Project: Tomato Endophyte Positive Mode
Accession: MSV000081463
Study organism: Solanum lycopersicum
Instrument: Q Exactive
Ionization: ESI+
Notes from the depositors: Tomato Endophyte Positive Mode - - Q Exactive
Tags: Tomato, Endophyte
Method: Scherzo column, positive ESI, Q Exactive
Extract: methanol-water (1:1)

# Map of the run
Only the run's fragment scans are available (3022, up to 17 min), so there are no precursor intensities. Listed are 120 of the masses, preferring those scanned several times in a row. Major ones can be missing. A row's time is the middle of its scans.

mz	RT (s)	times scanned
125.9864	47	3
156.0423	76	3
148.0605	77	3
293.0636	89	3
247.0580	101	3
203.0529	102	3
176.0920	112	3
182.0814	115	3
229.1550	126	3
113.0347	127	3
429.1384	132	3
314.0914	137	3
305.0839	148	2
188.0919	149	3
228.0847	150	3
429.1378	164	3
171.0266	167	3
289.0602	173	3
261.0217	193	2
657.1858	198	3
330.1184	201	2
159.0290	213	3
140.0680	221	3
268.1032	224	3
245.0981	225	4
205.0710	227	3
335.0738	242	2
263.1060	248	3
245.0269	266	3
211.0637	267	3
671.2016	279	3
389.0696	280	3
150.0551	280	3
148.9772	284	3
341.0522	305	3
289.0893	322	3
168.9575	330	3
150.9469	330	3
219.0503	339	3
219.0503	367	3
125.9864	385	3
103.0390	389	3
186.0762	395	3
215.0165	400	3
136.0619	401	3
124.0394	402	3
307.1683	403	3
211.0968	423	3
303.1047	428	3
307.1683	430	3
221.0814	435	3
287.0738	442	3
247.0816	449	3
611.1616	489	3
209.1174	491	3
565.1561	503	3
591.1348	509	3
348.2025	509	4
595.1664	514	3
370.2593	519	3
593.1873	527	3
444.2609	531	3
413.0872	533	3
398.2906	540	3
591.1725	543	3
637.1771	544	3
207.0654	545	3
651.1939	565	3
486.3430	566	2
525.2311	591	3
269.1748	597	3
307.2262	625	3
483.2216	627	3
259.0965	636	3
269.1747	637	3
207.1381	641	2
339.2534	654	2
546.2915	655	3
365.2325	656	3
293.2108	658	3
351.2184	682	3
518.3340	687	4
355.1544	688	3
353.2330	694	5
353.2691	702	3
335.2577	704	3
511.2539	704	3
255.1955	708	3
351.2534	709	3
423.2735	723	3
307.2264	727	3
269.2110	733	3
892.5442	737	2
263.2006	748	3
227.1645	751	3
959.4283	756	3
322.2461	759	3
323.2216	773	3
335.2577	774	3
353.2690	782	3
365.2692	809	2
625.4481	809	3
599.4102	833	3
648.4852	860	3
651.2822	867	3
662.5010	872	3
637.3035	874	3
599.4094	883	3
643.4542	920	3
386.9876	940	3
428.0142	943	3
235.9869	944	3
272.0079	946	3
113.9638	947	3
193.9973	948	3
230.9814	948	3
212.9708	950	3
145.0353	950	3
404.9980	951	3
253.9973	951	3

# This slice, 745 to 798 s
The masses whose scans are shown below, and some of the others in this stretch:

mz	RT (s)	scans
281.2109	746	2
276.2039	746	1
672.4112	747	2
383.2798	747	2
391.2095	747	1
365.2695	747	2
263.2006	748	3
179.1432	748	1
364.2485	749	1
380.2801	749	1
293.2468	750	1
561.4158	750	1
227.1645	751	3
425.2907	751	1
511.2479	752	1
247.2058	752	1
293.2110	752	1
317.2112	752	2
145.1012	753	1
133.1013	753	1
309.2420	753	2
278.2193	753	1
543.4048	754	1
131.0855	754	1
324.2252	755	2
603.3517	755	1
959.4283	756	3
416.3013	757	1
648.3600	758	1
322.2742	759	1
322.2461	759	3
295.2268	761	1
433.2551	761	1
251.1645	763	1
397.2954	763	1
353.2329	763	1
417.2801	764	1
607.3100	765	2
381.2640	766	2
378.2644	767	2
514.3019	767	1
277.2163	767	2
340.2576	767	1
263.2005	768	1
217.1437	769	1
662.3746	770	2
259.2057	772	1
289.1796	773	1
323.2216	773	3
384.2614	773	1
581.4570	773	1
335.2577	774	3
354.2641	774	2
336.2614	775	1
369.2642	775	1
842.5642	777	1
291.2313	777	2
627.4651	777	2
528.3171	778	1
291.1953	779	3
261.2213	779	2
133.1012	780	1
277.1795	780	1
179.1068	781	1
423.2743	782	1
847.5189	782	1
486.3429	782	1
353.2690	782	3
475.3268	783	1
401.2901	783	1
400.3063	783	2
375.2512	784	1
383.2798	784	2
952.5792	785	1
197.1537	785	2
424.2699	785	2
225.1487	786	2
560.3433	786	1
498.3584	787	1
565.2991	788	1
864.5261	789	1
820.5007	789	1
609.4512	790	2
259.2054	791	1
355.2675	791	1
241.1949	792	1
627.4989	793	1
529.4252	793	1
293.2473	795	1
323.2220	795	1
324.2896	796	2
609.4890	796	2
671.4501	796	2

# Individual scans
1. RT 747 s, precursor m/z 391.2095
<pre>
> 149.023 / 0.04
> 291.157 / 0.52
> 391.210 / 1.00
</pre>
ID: Level 3: related to the [M+Na]+ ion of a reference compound, CC=C(C)C(=O)OC1CC2(C)OC2C(OC(C)=O)C2(C)CCC(O)(C(C)C)C12, with -C2H2 (-26.0157 Da). That gives C20H32O6 ([M+Na]+). The link is tentative.
Peak assignments:
  m/z 291.157 C15H24NaO4+ (loss of C5H8O2)
  m/z 391.210 C20H32NaO6+ precursor

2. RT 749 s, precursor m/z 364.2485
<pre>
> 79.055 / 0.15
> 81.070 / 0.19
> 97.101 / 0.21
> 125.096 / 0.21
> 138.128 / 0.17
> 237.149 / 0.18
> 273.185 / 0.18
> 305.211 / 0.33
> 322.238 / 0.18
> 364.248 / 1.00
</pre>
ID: Ion formula C21H34NO4+; adduct and structure open.
Peak assignments:
  m/z 79.055 C6H7+
  m/z 81.070 C6H9+
  m/z 97.101 C7H13+
  m/z 125.096 C8H13O+
  m/z 138.128 C9H16N+
  m/z 237.149 C14H21O3+ (loss of C7H13NO)
  m/z 273.185 C18H25O2+ (loss of C3H9NO2)
  m/z 305.211 C19H29O3+ (loss of C2H5NO)
  m/z 322.238 C19H32NO3+ (loss of C2H2O)
  m/z 364.248 C21H34NO4+ precursor

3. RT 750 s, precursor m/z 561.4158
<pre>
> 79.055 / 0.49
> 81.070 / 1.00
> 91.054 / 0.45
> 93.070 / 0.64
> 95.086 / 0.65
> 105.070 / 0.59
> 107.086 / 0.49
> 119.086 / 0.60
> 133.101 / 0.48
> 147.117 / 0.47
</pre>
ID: Level 3: related to the [M+H]+ ion of Gymnemagenin, CC1(C)CC2C3=CCC4C5(C)CCC(O)C(C)(CO)C5CCC4(C)C3(C)CC(O)C2(CO)C(O)C1O, with +C4H6 (+54.0470 Da). That gives C34H56O6 ([M+H]+). The formula is firmer than the structure.
Peak assignments:
  m/z 79.055 C6H7+
  m/z 81.070 C6H9+
  m/z 91.054 C7H7+
  m/z 93.070 C7H9+
  m/z 95.086 C7H11+
  m/z 105.070 C8H9+
  m/z 107.086 C8H11+
  m/z 119.086 C9H11+
  m/z 133.101 C10H13+
  m/z 147.117 C11H15+

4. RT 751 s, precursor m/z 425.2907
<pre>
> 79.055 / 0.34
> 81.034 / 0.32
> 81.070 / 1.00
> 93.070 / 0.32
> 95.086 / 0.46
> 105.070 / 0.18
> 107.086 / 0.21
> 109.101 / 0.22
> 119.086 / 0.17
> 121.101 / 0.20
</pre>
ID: Likely formula C24H40O6 ([M+H]+, ion C24H41O6+).
Peak assignments:
  m/z 79.055 C6H7+
  m/z 81.034 C5H5O+
  m/z 81.070 C6H9+
  m/z 93.070 C7H9+
  m/z 95.086 C7H11+
  m/z 105.070 C8H9+
  m/z 107.086 C8H11+
  m/z 109.101 C8H13+
  m/z 119.086 C9H11+
  m/z 121.101 C9H13+

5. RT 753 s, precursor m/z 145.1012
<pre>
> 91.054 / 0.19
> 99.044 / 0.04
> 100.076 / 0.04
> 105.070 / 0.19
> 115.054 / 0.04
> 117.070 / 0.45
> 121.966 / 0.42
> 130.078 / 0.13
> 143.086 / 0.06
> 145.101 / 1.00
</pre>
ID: Ion formula C11H13+; adduct and structure open. May be an in-source fragment.
Peak assignments:
  m/z 91.054 C7H7+ (loss of C4H6)
  m/z 105.070 C8H9+ (loss of C3H4)
  m/z 115.054 C9H7+ (loss of C2H6)
  m/z 117.070 C9H9+ (loss of C2H4)
  m/z 130.078 C10H10+•
  m/z 145.101 C11H13+ precursor

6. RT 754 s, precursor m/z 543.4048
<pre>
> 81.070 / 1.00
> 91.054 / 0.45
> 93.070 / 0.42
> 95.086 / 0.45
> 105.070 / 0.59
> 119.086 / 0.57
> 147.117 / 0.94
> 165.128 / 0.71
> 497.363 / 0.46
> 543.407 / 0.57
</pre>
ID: Appears at about the same time as scan 3, and together they fit one molecule, C34H56O6, as [M+H]+ there and [M+H-H2O]+ here. That would make the ion C34H55O5+.
Peak assignments:
  m/z 81.070 C6H9+
  m/z 91.054 C7H7+
  m/z 93.070 C7H9+
  m/z 95.086 C7H11+
  m/z 105.070 C8H9+
  m/z 119.086 C9H11+
  m/z 147.117 C11H15+
  m/z 165.128 C11H17O+
  m/z 497.363 C32H49O4+ (loss of C2H6O)
  m/z 543.407 C34H55O5+ precursor

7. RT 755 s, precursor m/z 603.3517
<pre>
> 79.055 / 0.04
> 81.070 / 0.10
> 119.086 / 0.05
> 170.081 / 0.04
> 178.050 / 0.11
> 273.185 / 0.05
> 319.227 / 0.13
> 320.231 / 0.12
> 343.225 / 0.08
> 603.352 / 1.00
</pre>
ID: Low-mass fragments fit 170.081 C8H12NO3+, 119.086 C9H11+, 81.070 C6H9+, 79.055 C6H7+.

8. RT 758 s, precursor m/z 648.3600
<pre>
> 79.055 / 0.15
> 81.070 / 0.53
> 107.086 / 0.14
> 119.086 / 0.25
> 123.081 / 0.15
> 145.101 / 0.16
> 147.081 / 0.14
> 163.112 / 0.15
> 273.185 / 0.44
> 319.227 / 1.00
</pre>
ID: Ion formula probably C31H54NO13+.
Peak assignments:
  m/z 79.055 C6H7+
  m/z 81.070 C6H9+
  m/z 107.086 C8H11+
  m/z 119.086 C9H11+
  m/z 123.081 C8H11O+
  m/z 145.101 C11H13+
  m/z 147.081 C10H11O+
  m/z 163.112 C11H15O+
  m/z 273.185 C18H25O2+
  m/z 319.227 C20H31O3+

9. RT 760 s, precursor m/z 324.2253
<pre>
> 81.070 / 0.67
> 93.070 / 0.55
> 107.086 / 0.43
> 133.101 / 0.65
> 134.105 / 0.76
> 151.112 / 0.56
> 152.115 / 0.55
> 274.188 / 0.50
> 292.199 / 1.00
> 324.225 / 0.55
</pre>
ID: Ion formula C19H31O4+; adduct and structure open. The selected precursor is its M+1 isotope peak.

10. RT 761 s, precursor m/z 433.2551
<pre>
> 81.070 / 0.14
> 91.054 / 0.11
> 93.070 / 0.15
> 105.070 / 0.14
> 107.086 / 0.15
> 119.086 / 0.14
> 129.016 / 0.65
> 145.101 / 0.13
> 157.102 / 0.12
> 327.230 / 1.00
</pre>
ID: Low-mass fragments fit 157.102 C12H13+, 145.101 C11H13+, 119.086 C9H11+, 107.086 C8H11+, 105.070 C8H9+, 93.070 C7H9+, 91.054 C7H7+, 81.070 C6H9+. Tentative formulas, best first: C23H38NaO6+ 0.12. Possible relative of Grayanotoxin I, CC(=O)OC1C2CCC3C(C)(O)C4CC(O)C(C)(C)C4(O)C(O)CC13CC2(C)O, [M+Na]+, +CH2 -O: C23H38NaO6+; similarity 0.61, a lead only.

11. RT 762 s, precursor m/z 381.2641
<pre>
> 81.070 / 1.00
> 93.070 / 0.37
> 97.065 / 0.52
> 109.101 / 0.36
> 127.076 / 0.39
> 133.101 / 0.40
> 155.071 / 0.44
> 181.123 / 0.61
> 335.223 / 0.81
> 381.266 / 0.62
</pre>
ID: Likely formula C22H36O5 ([M+H]+, ion C22H37O5+).
Peak assignments:
  m/z 81.070 C6H9+
  m/z 93.070 C7H9+
  m/z 97.065 C6H9O+
  m/z 109.101 C8H13+
  m/z 127.076 C7H11O2+
  m/z 133.101 C10H13+
  m/z 155.071 C8H11O3+
  m/z 181.123 C11H17O2+
  m/z 335.223 C20H31O4+ (loss of C2H6O)
  m/z 381.266 C22H37O5+ precursor

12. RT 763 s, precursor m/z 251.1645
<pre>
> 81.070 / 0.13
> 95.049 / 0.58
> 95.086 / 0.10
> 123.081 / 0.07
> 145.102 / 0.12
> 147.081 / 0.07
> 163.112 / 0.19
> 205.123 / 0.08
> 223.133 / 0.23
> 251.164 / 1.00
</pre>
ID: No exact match. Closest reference: FA 18:3;O2 ([M+H-H2O]+ 293.2111), shifted by -42.0470 (-C3H6). Ion formula C15H23O3+. The scaffold is a hypothesis.
Peak assignments:
  m/z 81.070 C6H9+ (loss of C9H14O3)
  m/z 95.049 C6H7O+ (loss of C9H16O2)
  m/z 95.086 C7H11+ (loss of C8H12O3)
  m/z 123.081 C8H11O+ (loss of C7H12O2)
  m/z 145.102 C11H13+ (loss of C4H10O3)
  m/z 147.081 C10H11O+ (loss of C5H12O2)
  m/z 163.112 C11H15O+ (loss of C4H8O2)
  m/z 205.123 C13H17O2+ (loss of C2H6O)
  m/z 223.133 C13H19O3+ (loss of C2H4)
  m/z 251.164 C15H23O3+ precursor

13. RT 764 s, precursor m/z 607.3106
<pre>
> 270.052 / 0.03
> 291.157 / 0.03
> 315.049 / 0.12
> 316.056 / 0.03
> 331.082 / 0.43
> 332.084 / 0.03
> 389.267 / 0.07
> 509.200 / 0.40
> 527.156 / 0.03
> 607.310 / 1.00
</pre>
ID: Tentative formulas, best first: C30H48NaO11+ 0.09.

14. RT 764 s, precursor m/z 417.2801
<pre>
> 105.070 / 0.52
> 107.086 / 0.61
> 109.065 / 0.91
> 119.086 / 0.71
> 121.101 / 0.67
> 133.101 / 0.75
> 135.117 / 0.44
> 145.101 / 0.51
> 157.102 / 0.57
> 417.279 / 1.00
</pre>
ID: Ion formula probably C29H37O2+.
Peak assignments:
  m/z 105.070 C8H9+
  m/z 107.086 C8H11+
  m/z 109.065 C7H9O+
  m/z 119.086 C9H11+
  m/z 121.101 C9H13+
  m/z 133.101 C10H13+
  m/z 135.117 C10H15+
  m/z 145.101 C11H13+
  m/z 157.102 C12H13+
  m/z 417.279 C29H37O2+ precursor

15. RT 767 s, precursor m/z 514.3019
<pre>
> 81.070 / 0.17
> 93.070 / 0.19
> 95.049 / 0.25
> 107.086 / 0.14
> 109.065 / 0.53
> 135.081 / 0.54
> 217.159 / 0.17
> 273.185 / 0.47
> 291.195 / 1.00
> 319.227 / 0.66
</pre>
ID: Ion formula C26H44NO9+; adduct and structure open.
Peak assignments:
  m/z 81.070 C6H9+
  m/z 93.070 C7H9+
  m/z 95.049 C6H7O+
  m/z 107.086 C8H11+
  m/z 109.065 C7H9O+
  m/z 135.081 C9H11O+
  m/z 217.159 C15H21O+
  m/z 273.185 C18H25O2+
  m/z 291.195 C18H27O3+
  m/z 319.227 C20H31O3+ (loss of C6H13NO6)

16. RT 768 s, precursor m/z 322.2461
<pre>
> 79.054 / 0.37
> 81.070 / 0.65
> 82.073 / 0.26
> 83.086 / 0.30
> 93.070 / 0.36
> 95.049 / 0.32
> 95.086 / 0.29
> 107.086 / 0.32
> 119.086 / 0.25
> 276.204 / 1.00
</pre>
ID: Ion formula probably C20H33O3+. The selected precursor is its M+1 isotope peak.

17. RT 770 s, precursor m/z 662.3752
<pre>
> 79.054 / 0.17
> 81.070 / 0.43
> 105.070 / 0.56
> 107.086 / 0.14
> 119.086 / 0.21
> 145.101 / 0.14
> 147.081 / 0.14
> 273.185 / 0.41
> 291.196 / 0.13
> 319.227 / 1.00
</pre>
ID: Tentative formulas, best first: C32H56NO13+ 0.58. If right, neutral C32H52O13, [M+NH4]+. Under C32H56NO13+: assigned ions: 319.227 C20H31O3+, 291.196 C18H27O3+, 273.185 C18H25O2+, 147.081 C10H11O+, 145.101 C11H13+, 119.086 C9H11+, 107.086 C8H11+, 105.070 C8H9+, 81.070 C6H9+, 79.054 C6H7+.

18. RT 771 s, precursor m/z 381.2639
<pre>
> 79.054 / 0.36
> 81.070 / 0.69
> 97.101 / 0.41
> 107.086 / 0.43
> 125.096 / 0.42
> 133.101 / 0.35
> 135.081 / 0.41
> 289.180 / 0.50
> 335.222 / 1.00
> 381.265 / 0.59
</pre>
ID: Ion formula C22H37O5+; adduct and structure open.
Peak assignments:
  m/z 79.054 C6H7+
  m/z 81.070 C6H9+
  m/z 97.101 C7H13+
  m/z 107.086 C8H11+
  m/z 125.096 C8H13O+
  m/z 133.101 C10H13+
  m/z 135.081 C9H11O+
  m/z 335.222 C20H31O4+ (loss of C2H6O)
  m/z 381.265 C22H37O5+ precursor

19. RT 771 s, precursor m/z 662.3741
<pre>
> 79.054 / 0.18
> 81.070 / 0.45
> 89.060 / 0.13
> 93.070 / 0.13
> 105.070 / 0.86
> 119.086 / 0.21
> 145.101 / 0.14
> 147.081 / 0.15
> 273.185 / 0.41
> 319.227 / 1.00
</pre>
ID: Tentative formulas, best first: C32H56NO13+ 0.50. If right, neutral C32H52O13, [M+NH4]+. Under C32H56NO13+: fragment formulas: 319.227 C20H31O3+, 273.185 C18H25O2+, 147.081 C10H11O+, 145.101 C11H13+, 119.086 C9H11+, 105.070 C8H9+, 93.070 C7H9+, 89.060 C4H9O2+, 81.070 C6H9+, 79.054 C6H7+.

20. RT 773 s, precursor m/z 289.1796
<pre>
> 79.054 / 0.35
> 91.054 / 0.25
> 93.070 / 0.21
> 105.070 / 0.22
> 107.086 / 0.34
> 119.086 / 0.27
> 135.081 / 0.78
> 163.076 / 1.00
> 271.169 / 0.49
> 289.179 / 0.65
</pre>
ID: Level 3: related to the [M+H-H2O]+ ion of FA 18:4+1O, CCC=CCC1C(=O)C=CC1CCCCCCCC(=O)O, with +O -H2 (+13.9793 Da). Ion formula C18H25O3+. The scaffold is a hypothesis.
Peak assignments:
  m/z 79.054 C6H7+
  m/z 91.054 C7H7+ (loss of C11H18O3)
  m/z 93.070 C7H9+ (loss of C11H16O3)
  m/z 105.070 C8H9+ (loss of C10H16O3)
  m/z 107.086 C8H11+ (loss of C10H14O3)
  m/z 119.086 C9H11+ (loss of C9H14O3)
  m/z 135.081 C9H11O+ (loss of C9H14O2)
  m/z 163.076 C10H11O2+ (loss of C8H14O)
  m/z 271.169 C18H23O2+ (loss of H2O)
  m/z 289.179 C18H25O3+ precursor

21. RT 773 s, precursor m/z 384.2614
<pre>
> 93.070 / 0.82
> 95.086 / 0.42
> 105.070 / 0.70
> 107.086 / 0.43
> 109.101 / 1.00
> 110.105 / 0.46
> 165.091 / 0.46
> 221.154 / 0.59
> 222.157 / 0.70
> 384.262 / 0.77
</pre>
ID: Ion formula C25H35O3+; adduct and structure open. The selected precursor is its M+1 isotope peak.

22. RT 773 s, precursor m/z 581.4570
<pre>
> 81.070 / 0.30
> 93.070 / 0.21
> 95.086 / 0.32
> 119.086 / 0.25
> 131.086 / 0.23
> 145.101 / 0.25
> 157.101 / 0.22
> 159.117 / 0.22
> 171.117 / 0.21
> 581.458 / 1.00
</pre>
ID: Ion formula C38H61O4+; adduct and structure open.
Peak assignments:
  m/z 81.070 C6H9+
  m/z 93.070 C7H9+
  m/z 95.086 C7H11+
  m/z 119.086 C9H11+
  m/z 131.086 C10H11+
  m/z 145.101 C11H13+
  m/z 157.101 C12H13+
  m/z 159.117 C12H15+
  m/z 171.117 C13H15+
  m/z 581.458 C38H61O4+ precursor

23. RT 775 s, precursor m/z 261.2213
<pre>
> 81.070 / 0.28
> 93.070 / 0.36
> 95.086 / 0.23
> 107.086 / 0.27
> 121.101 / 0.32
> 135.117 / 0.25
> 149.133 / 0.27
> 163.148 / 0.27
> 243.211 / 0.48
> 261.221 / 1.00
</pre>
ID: Ion formula C18H29O+; adduct and structure open. Likely class: Fatty Acyls.
Peak assignments:
  m/z 81.070 C6H9+ (loss of C12H20O)
  m/z 93.070 C7H9+ (loss of C11H20O)
  m/z 95.086 C7H11+ (loss of C11H18O)
  m/z 107.086 C8H11+ (loss of C10H18O)
  m/z 121.101 C9H13+ (loss of C9H16O)
  m/z 135.117 C10H15+ (loss of C8H14O)
  m/z 149.133 C11H17+ (loss of C7H12O)
  m/z 163.148 C12H19+ (loss of C6H10O)
  m/z 243.211 C18H27+ (loss of H2O)
  m/z 261.221 C18H29O+ precursor

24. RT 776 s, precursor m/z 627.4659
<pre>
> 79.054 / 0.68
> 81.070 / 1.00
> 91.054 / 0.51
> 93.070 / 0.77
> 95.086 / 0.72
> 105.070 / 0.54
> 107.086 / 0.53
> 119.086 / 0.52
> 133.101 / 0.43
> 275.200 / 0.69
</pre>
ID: Ion formula probably C39H63O6+.
Peak assignments:
  m/z 79.054 C6H7+
  m/z 81.070 C6H9+
  m/z 91.054 C7H7+
  m/z 93.070 C7H9+
  m/z 95.086 C7H11+
  m/z 105.070 C8H9+
  m/z 107.086 C8H11+
  m/z 119.086 C9H11+
  m/z 133.101 C10H13+
  m/z 275.200 C18H27O2+

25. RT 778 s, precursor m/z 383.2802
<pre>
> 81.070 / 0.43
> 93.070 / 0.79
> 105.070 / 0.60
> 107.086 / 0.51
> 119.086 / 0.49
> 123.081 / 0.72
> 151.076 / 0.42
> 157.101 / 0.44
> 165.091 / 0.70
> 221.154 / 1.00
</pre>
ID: Ion formula probably C22H39O5+. Another ion of the same compound would help confirm this.
Peak assignments:
  m/z 81.070 C6H9+
  m/z 93.070 C7H9+
  m/z 105.070 C8H9+
  m/z 107.086 C8H11+
  m/z 119.086 C9H11+
  m/z 123.081 C8H11O+
  m/z 151.076 C9H11O2+
  m/z 157.101 C12H13+
  m/z 165.091 C10H13O2+
  m/z 221.154 C14H21O2+ (loss of C8H18O3)

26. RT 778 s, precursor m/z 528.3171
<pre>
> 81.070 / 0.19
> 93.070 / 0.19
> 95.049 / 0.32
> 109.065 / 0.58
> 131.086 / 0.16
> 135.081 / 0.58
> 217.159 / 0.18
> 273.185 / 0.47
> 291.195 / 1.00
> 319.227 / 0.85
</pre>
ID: Ion formula probably C27H46NO9+.
Peak assignments:
  m/z 81.070 C6H9+
  m/z 93.070 C7H9+
  m/z 95.049 C6H7O+
  m/z 109.065 C7H9O+
  m/z 131.086 C10H11+
  m/z 135.081 C9H11O+
  m/z 217.159 C15H21O+
  m/z 273.185 C18H25O2+
  m/z 291.195 C18H27O3+
  m/z 319.227 C20H31O3+

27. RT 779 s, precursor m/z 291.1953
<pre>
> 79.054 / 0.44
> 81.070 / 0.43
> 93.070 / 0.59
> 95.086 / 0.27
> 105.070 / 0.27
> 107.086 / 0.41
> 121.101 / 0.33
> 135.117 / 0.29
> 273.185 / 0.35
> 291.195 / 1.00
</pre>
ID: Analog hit: FA 18:4+1O | CCC=CCC1C(=O)C=CC1CCCCCCCC(=O)O | [M+H-H2O]+ | delta +15.9949 | +O. That gives C18H27O3+. Suggests an extra oxygen (hydroxylated or oxidized form). The scaffold is a hypothesis.
Peak assignments:
  m/z 79.054 C6H7+
  m/z 81.070 C6H9+
  m/z 93.070 C7H9+ (loss of C11H18O3)
  m/z 95.086 C7H11+ (loss of C11H16O3)
  m/z 105.070 C8H9+ (loss of C10H18O3)
  m/z 107.086 C8H11+ (loss of C10H16O3)
  m/z 121.101 C9H13+ (loss of C9H14O3)
  m/z 135.117 C10H15+ (loss of C8H12O3)
  m/z 273.185 C18H25O2+ (loss of H2O)
  m/z 291.195 C18H27O3+ precursor

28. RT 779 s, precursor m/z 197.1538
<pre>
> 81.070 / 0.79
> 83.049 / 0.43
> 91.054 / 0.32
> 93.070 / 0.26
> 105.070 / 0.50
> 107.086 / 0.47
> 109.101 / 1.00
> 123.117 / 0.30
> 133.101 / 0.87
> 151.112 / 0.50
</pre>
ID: Ion formula C12H21O2+; adduct and structure open.
Peak assignments:
  m/z 81.070 C6H9+ (loss of C6H12O2)
  m/z 83.049 C5H7O+ (loss of C7H14O)
  m/z 91.054 C7H7+
  m/z 93.070 C7H9+ (loss of C5H12O2)
  m/z 105.070 C8H9+
  m/z 107.086 C8H11+ (loss of C4H10O2)
  m/z 109.101 C8H13+ (loss of C4H8O2)
  m/z 123.117 C9H15+ (loss of C3H6O2)
  m/z 133.101 C10H13+
  m/z 151.112 C10H15O+ (loss of C2H6O)

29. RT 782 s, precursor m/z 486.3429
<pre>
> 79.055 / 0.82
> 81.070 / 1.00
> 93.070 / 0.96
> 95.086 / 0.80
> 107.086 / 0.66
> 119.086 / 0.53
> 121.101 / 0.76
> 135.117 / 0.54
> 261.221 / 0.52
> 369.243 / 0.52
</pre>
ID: Likely formula C26H44O7 ([M+NH4]+, ion C26H48NO7+).
Peak assignments:
  m/z 79.055 C6H7+
  m/z 81.070 C6H9+
  m/z 93.070 C7H9+
  m/z 95.086 C7H11+
  m/z 107.086 C8H11+
  m/z 119.086 C9H11+
  m/z 121.101 C9H13+
  m/z 135.117 C10H15+
  m/z 261.221 C18H29O+
  m/z 369.243 C24H33O3+
Candidates for C26H44O7 [M+NH4]+, with the chance of each:
  CCC=CCC=CCC=CCCCCCCCC(=O)OCC1OC(OCC)C(O)C(O)C1O: 48%
  not listed: 52%

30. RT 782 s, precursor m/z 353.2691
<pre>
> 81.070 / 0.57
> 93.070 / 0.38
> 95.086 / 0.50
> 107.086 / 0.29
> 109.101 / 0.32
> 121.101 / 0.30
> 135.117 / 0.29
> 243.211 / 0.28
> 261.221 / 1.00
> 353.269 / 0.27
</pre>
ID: Tentatively the lipid MG 18:3 (C21H36O4, [M+H]+).
Peak assignments:
  m/z 81.070 C6H9+
  m/z 93.070 C7H9+
  m/z 95.086 C7H11+
  m/z 107.086 C8H11+
  m/z 109.101 C8H13+
  m/z 121.101 C9H13+
  m/z 135.117 C10H15+
  m/z 243.211 C18H27+
  m/z 261.221 C18H29O+ (loss of C3H8O3)
  m/z 353.269 C21H37O4+ precursor

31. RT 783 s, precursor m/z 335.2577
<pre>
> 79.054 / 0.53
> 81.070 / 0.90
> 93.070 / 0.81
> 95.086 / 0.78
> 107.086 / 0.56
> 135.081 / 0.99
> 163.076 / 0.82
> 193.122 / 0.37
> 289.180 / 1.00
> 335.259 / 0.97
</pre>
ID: Ion formula probably C21H35O3+.
Peak assignments:
  m/z 79.054 C6H7+
  m/z 81.070 C6H9+
  m/z 93.070 C7H9+
  m/z 95.086 C7H11+
  m/z 107.086 C8H11+
  m/z 135.081 C9H11O+
  m/z 163.076 C10H11O2+ (loss of C11H24O)
  m/z 193.122 C12H17O2+ (loss of C9H18O)
  m/z 335.259 C21H35O3+ precursor

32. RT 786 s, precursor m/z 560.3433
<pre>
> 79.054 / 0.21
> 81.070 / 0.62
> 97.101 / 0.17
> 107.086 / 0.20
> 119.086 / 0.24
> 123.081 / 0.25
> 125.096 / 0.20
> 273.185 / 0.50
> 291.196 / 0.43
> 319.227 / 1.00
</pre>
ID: Ion formula C28H50NO10+; adduct and structure open.
Peak assignments:
  m/z 79.054 C6H7+
  m/z 81.070 C6H9+
  m/z 97.101 C7H13+
  m/z 107.086 C8H11+
  m/z 119.086 C9H11+
  m/z 123.081 C8H11O+
  m/z 125.096 C8H13O+
  m/z 273.185 C18H25O2+
  m/z 291.196 C18H27O3+
  m/z 319.227 C20H31O3+

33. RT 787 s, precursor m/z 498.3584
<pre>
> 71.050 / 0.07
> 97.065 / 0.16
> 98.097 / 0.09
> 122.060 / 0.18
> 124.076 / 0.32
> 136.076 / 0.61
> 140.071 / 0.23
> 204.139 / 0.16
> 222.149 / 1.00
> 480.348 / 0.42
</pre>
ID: Ion formula C31H48NO4+; adduct and structure open.
Peak assignments:
  m/z 71.050 C4H7O+
  m/z 97.065 C6H9O+
  m/z 98.097 C6H12N+
  m/z 122.060 C7H8NO+
  m/z 124.076 C7H10NO+
  m/z 136.076 C8H10NO+
  m/z 140.071 C7H10NO2+
  m/z 204.139 C13H18NO+
  m/z 222.149 C13H20NO2+
  m/z 480.348 C31H46NO3+ (loss of H2O)

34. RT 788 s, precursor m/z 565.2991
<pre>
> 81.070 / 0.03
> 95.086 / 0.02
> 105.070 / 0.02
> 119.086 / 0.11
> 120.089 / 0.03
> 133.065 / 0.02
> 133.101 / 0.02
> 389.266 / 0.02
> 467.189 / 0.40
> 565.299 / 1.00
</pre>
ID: Ion formula C28H46NaO10+; adduct and structure open. Another ion of the same compound would help confirm this.
Peak assignments:
  m/z 81.070 C6H9+
  m/z 95.086 C7H11+
  m/z 105.070 C8H9+
  m/z 119.086 C9H11+
  m/z 133.065 C9H9O+
  m/z 133.101 C10H13+
  m/z 389.266 C22H38NaO4+ (loss of C6H8O6)
  m/z 467.189 C21H32NaO10+ (loss of C7H14)
  m/z 565.299 C28H46NaO10+ precursor

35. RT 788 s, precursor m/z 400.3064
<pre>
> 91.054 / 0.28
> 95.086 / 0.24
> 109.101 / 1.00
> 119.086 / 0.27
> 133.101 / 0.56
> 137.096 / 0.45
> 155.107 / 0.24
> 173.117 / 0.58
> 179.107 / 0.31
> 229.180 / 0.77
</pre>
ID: Tentative formulas, best first: C22H42NO5+ 0.87. Under C22H42NO5+: fragments: 229.180 C13H25O3+, 179.107 C11H15O2+, 173.117 C9H17O3+, 155.107 C9H15O2+, 137.096 C9H13O+, 133.101 C10H13+, 119.086 C9H11+, 109.101 C8H13+, 95.086 C7H11+, 91.054 C7H7+.

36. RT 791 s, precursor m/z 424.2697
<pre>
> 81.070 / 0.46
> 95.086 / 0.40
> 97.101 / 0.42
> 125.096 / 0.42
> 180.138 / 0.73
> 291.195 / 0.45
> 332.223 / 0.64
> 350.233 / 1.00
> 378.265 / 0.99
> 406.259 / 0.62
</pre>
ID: Ion formula C23H38NO6+; adduct and structure open.
Peak assignments:
  m/z 81.070 C6H9+
  m/z 95.086 C7H11+
  m/z 97.101 C7H13+
  m/z 125.096 C8H13O+
  m/z 180.138 C11H18NO+
  m/z 291.195 C18H27O3+ (loss of C5H11NO3)
  m/z 332.223 C20H30NO3+ (loss of C3H8O3)
  m/z 350.233 C20H32NO4+ (loss of C3H6O2)
  m/z 378.265 C22H36NO4+ (loss of CH2O2)
  m/z 406.259 C23H36NO5+ (loss of H2O)

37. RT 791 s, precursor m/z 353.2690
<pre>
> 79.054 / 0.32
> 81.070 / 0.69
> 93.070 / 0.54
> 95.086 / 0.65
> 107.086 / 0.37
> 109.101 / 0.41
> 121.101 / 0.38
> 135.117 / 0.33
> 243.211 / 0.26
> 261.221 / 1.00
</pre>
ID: Tentatively the lipid MG 18:3 (C21H36O4, [M+H]+).
Peak assignments:
  m/z 79.054 C6H7+
  m/z 81.070 C6H9+
  m/z 93.070 C7H9+
  m/z 95.086 C7H11+
  m/z 107.086 C8H11+
  m/z 109.101 C8H13+
  m/z 121.101 C9H13+
  m/z 135.117 C10H15+
  m/z 243.211 C18H27+
  m/z 261.221 C18H29O+ (loss of C3H8O3)

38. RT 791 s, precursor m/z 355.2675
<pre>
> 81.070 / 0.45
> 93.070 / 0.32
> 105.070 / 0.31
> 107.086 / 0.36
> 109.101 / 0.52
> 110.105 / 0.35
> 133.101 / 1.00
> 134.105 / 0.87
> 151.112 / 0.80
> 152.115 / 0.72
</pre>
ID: Ion formula C20H36NO4+; adduct and structure open. The selected precursor is its M+1 isotope peak.

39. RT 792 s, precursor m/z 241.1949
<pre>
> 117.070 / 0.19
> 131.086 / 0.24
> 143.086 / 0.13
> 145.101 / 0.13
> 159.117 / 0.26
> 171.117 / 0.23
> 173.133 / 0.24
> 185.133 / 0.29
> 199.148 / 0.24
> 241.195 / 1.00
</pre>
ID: Likely formula C18H28O2 ([M+H-2H2O]+, ion C18H25+).
Peak assignments:
  m/z 117.070 C9H9+ (loss of C9H16)
  m/z 131.086 C10H11+ (loss of C8H14)
  m/z 143.086 C11H11+ (loss of C7H14)
  m/z 145.101 C11H13+ (loss of C7H12)
  m/z 159.117 C12H15+ (loss of C6H10)
  m/z 171.117 C13H15+ (loss of C5H10)
  m/z 173.133 C13H17+ (loss of C5H8)
  m/z 185.133 C14H17+ (loss of C4H8)
  m/z 199.148 C15H19+ (loss of C3H6)
  m/z 241.195 C18H25+ precursor
Candidates, with the chance of each:
  19 norandrosterone, CC12CCC3C4CCC(O)CC4CCC3C1CCC2=O as [M+H-2H2O]+: 25%
  CC1=C2CCC3C4=C(CCC3C2CC1)CC(O)CC4 as [M+H-H2O]+: 8%
  CC12CCC3C4=C(CCCC4)CCC3C1CCC2=O as [M+H-H2O]+: 3%
  not listed: 64%

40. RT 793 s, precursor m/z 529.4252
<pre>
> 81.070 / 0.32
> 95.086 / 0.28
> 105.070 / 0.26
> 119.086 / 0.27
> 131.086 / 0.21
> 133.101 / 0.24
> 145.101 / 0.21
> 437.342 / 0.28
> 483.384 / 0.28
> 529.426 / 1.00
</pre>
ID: Ion formula C34H57O4+; adduct and structure open.
Peak assignments:
  m/z 81.070 C6H9+
  m/z 95.086 C7H11+
  m/z 105.070 C8H9+
  m/z 119.086 C9H11+
  m/z 131.086 C10H11+
  m/z 133.101 C10H13+
  m/z 145.101 C11H13+
  m/z 483.384 C32H51O3+ (loss of C2H6O)
  m/z 529.426 C34H57O4+ precursor

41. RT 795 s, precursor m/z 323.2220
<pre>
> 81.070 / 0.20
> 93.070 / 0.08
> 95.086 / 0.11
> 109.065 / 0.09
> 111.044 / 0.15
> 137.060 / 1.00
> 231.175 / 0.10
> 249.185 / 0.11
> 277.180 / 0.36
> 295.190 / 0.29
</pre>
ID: Likely formula C19H30O4 ([M+H]+, ion C19H31O4+).
Peak assignments:
  m/z 81.070 C6H9+
  m/z 93.070 C7H9+
  m/z 95.086 C7H11+
  m/z 109.065 C7H9O+
  m/z 111.044 C6H7O2+
  m/z 137.060 C8H9O2+ (loss of C11H22O2)
  m/z 231.175 C16H23O+ (loss of C3H8O3)
  m/z 249.185 C16H25O2+ (loss of C3H6O2)
  m/z 277.180 C17H25O3+ (loss of C2H6O)
  m/z 295.190 C17H27O4+ (loss of C2H4)

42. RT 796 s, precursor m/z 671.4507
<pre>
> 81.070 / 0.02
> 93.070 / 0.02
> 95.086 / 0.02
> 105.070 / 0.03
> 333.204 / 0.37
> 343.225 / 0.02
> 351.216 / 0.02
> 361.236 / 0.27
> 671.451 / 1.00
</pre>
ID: Ion formula probably C38H64NaO8+.
Peak assignments:
  m/z 81.070 C6H9+
  m/z 93.070 C7H9+
  m/z 95.086 C7H11+
  m/z 105.070 C8H9+
  m/z 333.204 C18H30NaO4+
  m/z 343.225 C20H32NaO3+
  m/z 361.236 C20H34NaO4+
  m/z 671.451 C38H64NaO8+ precursor

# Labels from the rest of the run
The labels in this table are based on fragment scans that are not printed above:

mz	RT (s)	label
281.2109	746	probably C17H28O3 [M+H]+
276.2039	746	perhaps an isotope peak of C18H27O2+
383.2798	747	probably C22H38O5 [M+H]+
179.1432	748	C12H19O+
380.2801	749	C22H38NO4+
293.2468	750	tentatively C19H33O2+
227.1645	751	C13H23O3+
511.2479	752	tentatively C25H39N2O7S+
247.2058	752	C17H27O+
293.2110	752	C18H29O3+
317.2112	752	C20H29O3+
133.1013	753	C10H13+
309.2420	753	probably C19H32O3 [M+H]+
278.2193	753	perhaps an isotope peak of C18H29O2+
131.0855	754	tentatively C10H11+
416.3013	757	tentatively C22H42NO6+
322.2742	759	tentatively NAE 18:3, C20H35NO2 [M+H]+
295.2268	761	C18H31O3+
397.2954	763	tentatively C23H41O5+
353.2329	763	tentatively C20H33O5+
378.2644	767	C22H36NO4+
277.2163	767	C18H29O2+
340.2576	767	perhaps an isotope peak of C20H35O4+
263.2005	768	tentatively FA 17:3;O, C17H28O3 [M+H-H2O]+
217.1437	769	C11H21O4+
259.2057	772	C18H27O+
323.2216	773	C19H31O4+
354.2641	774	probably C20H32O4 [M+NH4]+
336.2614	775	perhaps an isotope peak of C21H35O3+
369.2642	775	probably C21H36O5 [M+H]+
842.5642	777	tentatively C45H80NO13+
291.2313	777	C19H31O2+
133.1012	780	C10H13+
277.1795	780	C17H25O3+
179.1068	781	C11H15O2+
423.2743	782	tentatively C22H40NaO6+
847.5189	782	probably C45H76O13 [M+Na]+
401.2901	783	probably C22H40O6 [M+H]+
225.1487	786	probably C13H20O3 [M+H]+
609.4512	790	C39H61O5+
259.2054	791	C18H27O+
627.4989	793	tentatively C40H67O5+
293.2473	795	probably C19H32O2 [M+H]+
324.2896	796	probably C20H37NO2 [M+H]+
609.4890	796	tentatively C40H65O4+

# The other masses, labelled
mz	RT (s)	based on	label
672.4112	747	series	probably an ethoxylated polymer, in a series with steps of C2H4O
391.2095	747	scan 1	probably C20H32O6 [M+Na]+
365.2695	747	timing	probably [M+H-H2O]+ of the molecule that gives 383.2798 (C22H38O5)
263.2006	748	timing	probably [M+H-H2O]+ of the molecule that gives 281.2109 (C17H28O3)
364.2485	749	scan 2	C21H34NO4+
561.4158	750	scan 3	probably C34H56O6 [M+H]+
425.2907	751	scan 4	probably C24H40O6 [M+H]+
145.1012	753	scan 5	C11H13+
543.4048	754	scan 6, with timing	probably [M+H-H2O]+ of the molecule that gives 561.4158 (C34H56O6)
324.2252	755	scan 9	perhaps an isotope peak of C19H31O4+
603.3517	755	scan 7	unassigned
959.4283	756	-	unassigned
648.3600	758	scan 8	tentatively C31H54NO13+
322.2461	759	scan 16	perhaps an isotope peak of C20H33O3+
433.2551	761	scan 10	unassigned
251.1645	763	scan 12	C15H23O3+
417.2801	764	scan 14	tentatively C29H37O2+
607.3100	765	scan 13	unassigned
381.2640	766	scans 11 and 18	probably C22H36O5 [M+H]+
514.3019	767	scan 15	C26H44NO9+
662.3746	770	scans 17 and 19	unassigned
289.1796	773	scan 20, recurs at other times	C18H25O3+ (perhaps background, or a peak's tail)
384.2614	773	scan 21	perhaps an isotope peak of C25H35O3+
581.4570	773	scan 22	C38H61O4+
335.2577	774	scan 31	tentatively C21H35O3+
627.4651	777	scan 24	tentatively C39H63O6+
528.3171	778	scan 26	tentatively C27H46NO9+
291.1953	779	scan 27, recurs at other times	C18H27O3+ (perhaps background, or a peak's tail)
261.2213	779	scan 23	C18H29O+
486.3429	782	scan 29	probably C26H44O7 [M+NH4]+
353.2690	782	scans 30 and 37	tentatively MG 18:3, C21H36O4 [M+H]+
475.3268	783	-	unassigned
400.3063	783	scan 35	unassigned
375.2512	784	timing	probably [M+Na]+ of the molecule that gives 353.2690 (tentatively MG 18:3)
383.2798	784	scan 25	tentatively C22H39O5+
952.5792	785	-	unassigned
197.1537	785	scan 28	C12H21O2+
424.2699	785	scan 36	C23H38NO6+
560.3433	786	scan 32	C28H50NO10+
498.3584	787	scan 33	C31H48NO4+
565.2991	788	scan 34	probably C28H46NaO10+
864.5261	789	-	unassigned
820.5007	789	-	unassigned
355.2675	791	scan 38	perhaps an isotope peak of C20H36NO4+
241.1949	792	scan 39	probably C18H28O2 [M+H-2H2O]+
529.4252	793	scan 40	C34H57O4+
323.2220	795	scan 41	probably C19H30O4 [M+H]+
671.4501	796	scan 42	tentatively C38H64NaO8+

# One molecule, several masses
- At 746 s, 2 masses probably come from one molecule, C17H28O3: 281.2109 [M+H]+ and 263.2006 [M+H-H2O]+.
- At 747 s, 2 masses probably come from one molecule, C22H38O5: 383.2798 [M+H]+ and 365.2695 [M+H-H2O]+.
- At 750 s, 2 masses probably come from one molecule, C34H56O6: 561.4158 [M+H]+ and 543.4048 [M+H-H2O]+.
- At 782 s, 2 masses probably come from one molecule, tentatively MG 18:3 (C21H36O4): 353.2690 [M+H]+ and 375.2512 [M+Na]+.